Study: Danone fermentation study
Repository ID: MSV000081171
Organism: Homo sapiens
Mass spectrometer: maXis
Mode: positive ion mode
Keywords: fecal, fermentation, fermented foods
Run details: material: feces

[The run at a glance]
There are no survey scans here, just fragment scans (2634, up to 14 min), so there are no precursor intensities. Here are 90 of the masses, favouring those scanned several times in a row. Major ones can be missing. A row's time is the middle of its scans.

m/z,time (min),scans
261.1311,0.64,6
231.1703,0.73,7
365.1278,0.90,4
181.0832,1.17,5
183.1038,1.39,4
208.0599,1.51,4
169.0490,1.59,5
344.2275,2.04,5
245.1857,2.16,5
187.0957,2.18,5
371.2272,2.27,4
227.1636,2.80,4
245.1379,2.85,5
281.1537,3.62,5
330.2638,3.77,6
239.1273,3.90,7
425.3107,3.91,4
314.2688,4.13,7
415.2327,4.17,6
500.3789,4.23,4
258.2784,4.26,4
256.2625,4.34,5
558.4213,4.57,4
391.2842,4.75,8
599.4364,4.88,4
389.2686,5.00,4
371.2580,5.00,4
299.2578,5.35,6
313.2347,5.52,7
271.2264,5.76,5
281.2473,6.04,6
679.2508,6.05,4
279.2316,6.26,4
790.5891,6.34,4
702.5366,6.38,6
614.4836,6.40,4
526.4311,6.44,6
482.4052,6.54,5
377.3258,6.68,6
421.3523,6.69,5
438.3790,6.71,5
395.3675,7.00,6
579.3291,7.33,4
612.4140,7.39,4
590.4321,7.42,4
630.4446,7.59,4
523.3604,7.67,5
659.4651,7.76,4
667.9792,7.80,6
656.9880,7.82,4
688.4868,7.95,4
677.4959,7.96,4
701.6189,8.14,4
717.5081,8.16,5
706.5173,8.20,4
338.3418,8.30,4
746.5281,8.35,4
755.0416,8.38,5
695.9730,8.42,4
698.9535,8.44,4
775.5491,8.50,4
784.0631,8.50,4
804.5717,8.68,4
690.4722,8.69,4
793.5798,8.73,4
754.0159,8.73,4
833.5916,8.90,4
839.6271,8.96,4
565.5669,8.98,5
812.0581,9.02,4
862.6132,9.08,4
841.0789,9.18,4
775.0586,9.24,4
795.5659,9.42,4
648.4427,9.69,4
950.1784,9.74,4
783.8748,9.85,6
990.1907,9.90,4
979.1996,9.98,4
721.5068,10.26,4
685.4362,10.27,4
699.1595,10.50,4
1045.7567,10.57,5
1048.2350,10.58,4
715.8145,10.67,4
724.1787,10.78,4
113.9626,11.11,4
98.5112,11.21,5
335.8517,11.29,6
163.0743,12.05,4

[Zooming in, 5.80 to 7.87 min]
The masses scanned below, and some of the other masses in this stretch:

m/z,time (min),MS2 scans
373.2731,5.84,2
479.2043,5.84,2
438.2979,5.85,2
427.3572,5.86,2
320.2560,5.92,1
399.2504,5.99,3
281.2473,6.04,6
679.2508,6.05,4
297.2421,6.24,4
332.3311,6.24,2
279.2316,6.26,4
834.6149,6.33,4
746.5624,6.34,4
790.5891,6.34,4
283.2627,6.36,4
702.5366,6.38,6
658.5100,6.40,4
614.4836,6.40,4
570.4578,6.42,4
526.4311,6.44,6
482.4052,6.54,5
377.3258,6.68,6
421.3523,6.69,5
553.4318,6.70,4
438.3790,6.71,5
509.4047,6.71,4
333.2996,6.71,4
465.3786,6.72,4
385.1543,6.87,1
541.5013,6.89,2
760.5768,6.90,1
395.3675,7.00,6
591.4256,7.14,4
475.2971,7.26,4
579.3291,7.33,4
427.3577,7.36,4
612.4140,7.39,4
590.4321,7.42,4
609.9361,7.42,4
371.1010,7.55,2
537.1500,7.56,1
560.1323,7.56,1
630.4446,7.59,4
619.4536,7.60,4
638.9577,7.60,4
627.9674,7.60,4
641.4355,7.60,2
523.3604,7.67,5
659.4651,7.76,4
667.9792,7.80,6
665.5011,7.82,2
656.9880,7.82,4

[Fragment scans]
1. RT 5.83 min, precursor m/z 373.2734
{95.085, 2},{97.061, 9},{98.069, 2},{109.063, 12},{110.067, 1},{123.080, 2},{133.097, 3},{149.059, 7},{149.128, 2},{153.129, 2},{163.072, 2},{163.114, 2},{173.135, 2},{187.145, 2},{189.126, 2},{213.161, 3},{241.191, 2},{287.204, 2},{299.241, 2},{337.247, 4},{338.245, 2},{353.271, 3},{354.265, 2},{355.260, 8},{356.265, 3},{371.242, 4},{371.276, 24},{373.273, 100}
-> Composition C24H37O3+; not identified further.

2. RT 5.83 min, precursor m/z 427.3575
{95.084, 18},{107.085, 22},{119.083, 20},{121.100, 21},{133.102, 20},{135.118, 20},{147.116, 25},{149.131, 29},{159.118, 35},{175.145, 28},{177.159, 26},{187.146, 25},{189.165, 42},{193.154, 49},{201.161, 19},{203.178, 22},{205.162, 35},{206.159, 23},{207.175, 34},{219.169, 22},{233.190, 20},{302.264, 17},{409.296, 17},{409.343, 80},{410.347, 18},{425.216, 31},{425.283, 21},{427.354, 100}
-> Composition C29H47O2+; not identified further. A better scan would help confirm this.

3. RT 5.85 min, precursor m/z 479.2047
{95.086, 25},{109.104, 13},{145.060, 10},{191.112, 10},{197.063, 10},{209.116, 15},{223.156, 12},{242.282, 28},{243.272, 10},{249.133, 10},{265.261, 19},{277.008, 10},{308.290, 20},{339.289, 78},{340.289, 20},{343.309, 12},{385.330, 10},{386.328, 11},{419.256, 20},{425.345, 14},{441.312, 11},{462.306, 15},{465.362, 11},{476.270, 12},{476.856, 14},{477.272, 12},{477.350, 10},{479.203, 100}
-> Ion formula probably C26H32NaO7+. This ion alone may not settle the call. Some main peaks are unassigned, so the spectrum may be mixed.

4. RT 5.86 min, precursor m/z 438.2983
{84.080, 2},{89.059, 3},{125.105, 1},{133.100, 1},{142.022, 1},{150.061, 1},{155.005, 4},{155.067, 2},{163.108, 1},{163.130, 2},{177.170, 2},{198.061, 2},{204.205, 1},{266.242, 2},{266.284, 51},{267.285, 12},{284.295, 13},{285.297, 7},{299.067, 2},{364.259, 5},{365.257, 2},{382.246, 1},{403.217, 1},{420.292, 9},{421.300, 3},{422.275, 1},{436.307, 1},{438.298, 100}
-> Tentatively the lipid LPE O-16:1 (C21H44NO6P, [M+H]+). A better scan would help confirm this.
Peak formulas, by exact mass: 266.284 C18H36N+ | 364.259 C18H39NO4P+ (loss of C3H6O2) | 438.298 C21H45NO6P+ precursor

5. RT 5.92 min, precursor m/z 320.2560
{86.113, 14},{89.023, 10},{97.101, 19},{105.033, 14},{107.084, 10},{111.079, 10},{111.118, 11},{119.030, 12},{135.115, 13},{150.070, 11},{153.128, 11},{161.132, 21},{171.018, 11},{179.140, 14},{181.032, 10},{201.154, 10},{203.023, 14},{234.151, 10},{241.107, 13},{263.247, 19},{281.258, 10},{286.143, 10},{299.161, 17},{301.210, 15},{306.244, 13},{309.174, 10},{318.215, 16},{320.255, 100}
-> Composition C18H35NNaO2+; not identified further. This ion alone may not settle the call.

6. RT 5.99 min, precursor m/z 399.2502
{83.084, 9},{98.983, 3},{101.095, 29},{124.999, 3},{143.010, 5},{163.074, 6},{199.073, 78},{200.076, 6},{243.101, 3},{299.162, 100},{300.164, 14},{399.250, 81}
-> C18H39O7P, seen as [M+H]+. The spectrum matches Tri(butoxyethyl)phosphate, CCCCOCCOP(=O)(OCCOCCCC)OCCOCCCC (MSI level 2). Compound class: Organic acids and derivatives / Organic phosphoric acids and derivatives.
Peak formulas, by exact mass: 98.983 H4O4P+ | 101.095 C6H13O+ (*CCOCCCC) | 124.999 C2H6O4P+ | 143.010 C2H8O5P+ | 199.073 C6H16O5P+ | 299.162 C12H28O6P+ (*OP(=O)(OCCOCCCC)OCCOCCCC) | 399.250 C18H40O7P+ precursor

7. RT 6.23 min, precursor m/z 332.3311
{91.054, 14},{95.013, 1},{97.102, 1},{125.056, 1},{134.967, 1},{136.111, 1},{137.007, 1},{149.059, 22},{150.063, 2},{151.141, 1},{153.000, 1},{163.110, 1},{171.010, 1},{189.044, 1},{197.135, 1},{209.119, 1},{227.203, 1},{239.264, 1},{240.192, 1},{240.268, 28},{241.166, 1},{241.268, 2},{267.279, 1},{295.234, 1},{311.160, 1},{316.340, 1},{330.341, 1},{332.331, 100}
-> Composition C23H42N+; not identified further.
Peak formulas, by exact mass: 91.054 C7H7+ | 136.111 C9H14N+ | 240.268 C16H34N+ (loss of C7H8) | 332.331 C23H42N+ precursor

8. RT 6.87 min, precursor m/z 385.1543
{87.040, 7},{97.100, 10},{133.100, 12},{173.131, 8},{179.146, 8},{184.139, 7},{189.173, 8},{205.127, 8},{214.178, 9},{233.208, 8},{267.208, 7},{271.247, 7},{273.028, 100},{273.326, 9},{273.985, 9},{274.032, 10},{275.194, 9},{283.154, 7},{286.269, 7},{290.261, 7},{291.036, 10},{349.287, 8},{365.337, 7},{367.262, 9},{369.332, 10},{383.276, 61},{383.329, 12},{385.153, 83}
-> [M+Na]+ of C20H27O4P; best candidate, uncertain: 2-Ethylhexyl diphenyl phosphate, CCCCC(CC)COP(=O)(Oc1ccccc1)Oc1ccccc1.
Peak formulas, by exact mass: 97.100 C7H13+ | 133.100 C10H13+ | 173.131 C13H17+ | 273.028 C12H11NaO4P+ | 385.153 C20H27NaO4P+ precursor
Structure candidates for C20H27O4P [M+Na]+, most likely first: 58% 2-Ethylhexyl diphenyl phosphate, CCCCC(CC)COP(=O)(Oc1ccccc1)Oc1ccccc1 | 42% none of these

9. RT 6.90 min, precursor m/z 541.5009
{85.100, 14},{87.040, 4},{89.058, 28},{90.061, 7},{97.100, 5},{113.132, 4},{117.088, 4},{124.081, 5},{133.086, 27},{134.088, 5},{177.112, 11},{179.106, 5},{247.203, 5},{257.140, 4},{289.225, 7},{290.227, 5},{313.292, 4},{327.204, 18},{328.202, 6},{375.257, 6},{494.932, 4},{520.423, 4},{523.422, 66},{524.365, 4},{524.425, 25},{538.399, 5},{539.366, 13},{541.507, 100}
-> By mass alone: 113.132 C8H17+, 97.100 C7H13+, 85.100 C6H13+.

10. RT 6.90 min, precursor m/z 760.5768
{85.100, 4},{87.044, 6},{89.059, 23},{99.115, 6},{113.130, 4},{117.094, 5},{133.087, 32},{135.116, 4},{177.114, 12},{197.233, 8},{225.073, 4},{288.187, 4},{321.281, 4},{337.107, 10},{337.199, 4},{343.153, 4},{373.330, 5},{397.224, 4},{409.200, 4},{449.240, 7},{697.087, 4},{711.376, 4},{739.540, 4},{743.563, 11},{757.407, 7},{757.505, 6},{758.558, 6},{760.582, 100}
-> By mass alone: 135.116 C10H15+, 89.059 C4H9O2+, 87.044 C4H7O2+, 85.100 C6H13+. Often a marker: 89.059 (polyethylene glycol unit); isomers are possible.

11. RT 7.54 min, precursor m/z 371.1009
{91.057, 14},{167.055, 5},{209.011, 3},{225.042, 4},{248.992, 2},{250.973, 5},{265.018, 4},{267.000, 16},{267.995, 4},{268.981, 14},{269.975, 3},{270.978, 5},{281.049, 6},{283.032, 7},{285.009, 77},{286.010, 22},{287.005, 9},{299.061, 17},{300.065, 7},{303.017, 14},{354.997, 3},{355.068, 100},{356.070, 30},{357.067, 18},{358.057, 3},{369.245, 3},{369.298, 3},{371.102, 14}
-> Reads as siloxane background ion.

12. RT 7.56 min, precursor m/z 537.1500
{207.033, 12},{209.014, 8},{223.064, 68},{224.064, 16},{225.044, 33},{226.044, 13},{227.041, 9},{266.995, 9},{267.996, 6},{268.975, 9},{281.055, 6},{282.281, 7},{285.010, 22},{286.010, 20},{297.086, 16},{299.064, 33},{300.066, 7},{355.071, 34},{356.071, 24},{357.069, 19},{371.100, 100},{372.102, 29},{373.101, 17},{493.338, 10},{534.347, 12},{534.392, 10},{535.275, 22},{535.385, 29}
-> Reads as siloxane background ion.

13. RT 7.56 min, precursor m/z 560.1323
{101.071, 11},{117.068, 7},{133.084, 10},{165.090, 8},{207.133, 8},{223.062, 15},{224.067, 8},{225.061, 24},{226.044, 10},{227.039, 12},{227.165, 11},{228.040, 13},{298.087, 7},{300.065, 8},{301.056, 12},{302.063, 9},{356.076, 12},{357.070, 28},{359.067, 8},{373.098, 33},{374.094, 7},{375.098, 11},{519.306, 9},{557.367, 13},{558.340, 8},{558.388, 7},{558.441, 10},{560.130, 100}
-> By mass alone: 101.071 C4H9N2O+.

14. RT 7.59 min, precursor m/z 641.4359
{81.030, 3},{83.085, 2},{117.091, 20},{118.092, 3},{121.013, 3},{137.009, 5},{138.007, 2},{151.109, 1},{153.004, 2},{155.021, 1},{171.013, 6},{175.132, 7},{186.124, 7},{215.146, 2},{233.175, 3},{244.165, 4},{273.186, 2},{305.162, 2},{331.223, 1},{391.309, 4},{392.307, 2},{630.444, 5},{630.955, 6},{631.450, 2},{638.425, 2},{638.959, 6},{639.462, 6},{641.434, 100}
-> By mass alone: 117.091 C6H13O2+, 83.085 C6H11+.

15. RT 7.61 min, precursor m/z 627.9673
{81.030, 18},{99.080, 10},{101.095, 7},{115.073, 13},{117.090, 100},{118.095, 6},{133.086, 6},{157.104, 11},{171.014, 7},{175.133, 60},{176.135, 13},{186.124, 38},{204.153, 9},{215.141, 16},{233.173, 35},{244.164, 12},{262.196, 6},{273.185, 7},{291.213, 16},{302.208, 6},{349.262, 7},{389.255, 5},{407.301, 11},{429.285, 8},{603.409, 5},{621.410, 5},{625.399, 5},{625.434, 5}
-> By mass alone: 133.086 C6H13O3+, 99.080 C6H11O+.

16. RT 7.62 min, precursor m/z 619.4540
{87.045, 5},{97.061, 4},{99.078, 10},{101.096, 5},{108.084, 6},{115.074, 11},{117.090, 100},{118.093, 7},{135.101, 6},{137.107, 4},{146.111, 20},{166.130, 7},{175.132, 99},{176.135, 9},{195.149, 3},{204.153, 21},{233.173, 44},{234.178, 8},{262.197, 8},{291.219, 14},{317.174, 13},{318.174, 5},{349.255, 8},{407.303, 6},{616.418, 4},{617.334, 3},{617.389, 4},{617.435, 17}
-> By mass alone: 135.101 C6H15O3+, 101.096 C6H13O+.

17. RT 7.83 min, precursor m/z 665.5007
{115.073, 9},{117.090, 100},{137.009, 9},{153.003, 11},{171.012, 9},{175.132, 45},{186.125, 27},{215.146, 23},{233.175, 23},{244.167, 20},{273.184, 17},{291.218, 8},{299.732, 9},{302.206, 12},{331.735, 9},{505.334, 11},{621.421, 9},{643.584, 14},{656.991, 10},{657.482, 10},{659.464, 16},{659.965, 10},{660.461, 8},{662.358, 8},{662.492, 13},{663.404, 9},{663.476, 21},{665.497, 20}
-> Formula candidates: C39H69O8+, score 0.13.

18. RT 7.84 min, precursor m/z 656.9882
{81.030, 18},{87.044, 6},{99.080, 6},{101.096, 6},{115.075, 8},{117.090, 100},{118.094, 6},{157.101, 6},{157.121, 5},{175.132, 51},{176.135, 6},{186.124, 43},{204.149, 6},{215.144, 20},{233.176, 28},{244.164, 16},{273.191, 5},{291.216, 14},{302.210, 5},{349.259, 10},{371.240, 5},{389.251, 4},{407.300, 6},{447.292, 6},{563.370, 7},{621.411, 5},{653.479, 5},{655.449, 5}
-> By mass alone: 157.101 C12H13+, 99.080 C6H11O+, 87.044 C4H7O2+.

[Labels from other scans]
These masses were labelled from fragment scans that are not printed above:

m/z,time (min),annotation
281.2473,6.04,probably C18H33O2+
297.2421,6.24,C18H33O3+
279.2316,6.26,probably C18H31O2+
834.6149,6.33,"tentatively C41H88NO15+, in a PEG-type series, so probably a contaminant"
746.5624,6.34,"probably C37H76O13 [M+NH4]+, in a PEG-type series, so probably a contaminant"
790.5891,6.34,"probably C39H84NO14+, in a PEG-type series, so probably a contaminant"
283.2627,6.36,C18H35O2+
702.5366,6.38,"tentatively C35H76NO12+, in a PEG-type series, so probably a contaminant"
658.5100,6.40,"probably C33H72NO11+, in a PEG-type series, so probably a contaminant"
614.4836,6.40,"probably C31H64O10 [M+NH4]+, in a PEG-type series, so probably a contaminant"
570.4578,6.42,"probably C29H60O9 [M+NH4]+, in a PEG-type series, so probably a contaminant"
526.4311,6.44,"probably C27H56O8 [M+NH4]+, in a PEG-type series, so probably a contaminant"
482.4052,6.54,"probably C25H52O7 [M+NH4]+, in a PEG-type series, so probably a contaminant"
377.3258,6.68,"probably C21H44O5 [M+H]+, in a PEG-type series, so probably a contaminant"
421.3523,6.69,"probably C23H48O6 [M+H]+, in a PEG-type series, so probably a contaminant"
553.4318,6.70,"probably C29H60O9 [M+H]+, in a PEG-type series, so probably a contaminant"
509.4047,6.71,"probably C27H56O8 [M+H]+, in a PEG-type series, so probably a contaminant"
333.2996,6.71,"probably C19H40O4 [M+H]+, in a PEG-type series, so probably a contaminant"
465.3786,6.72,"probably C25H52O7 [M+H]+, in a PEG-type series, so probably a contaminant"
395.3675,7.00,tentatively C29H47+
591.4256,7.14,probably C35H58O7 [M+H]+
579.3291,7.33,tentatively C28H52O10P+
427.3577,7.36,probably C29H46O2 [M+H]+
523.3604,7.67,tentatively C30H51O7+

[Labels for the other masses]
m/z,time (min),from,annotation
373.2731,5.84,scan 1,probably C24H37O3+
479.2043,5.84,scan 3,tentatively C26H32NaO7+ (the spectrum may be mixed)
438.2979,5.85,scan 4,"tentatively LPE O-16:1, C21H44NO6P [M+H]+"
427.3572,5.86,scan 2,probably C29H47O2+
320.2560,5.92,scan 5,probably C18H35NNaO2+
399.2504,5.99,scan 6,"putatively Tri(butoxyethyl)phosphate, C18H39O7P [M+H]+, usually a lab contaminant"
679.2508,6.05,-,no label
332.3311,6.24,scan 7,C23H42N+
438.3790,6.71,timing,"probably [M+NH4]+ of the molecule that gives 421.3523 (C23H48O6), in a PEG-type series, so probably a contaminant"
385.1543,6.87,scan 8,"tentatively 2-Ethylhexyl diphenyl phosphate, C20H27O4P [M+Na]+, usually a lab contaminant"
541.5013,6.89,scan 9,no label
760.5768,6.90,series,"probably a PEG-type polymer or detergent, in a series with steps of C2H4O"
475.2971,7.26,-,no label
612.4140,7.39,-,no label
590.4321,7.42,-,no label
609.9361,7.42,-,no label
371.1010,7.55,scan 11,probably a siloxane background ion
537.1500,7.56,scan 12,probably a siloxane background ion
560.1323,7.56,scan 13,no label
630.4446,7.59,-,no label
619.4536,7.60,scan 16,no label
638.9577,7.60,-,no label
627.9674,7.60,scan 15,no label
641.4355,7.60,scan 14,no label
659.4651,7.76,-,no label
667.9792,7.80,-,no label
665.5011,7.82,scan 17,no label
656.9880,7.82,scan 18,no label

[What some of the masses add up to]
- At 6.69 min, 2 masses probably come from one molecule, C23H48O6, in a PEG-type series, so probably a contaminant: 421.3523 [M+H]+ and 438.3790 [M+NH4]+.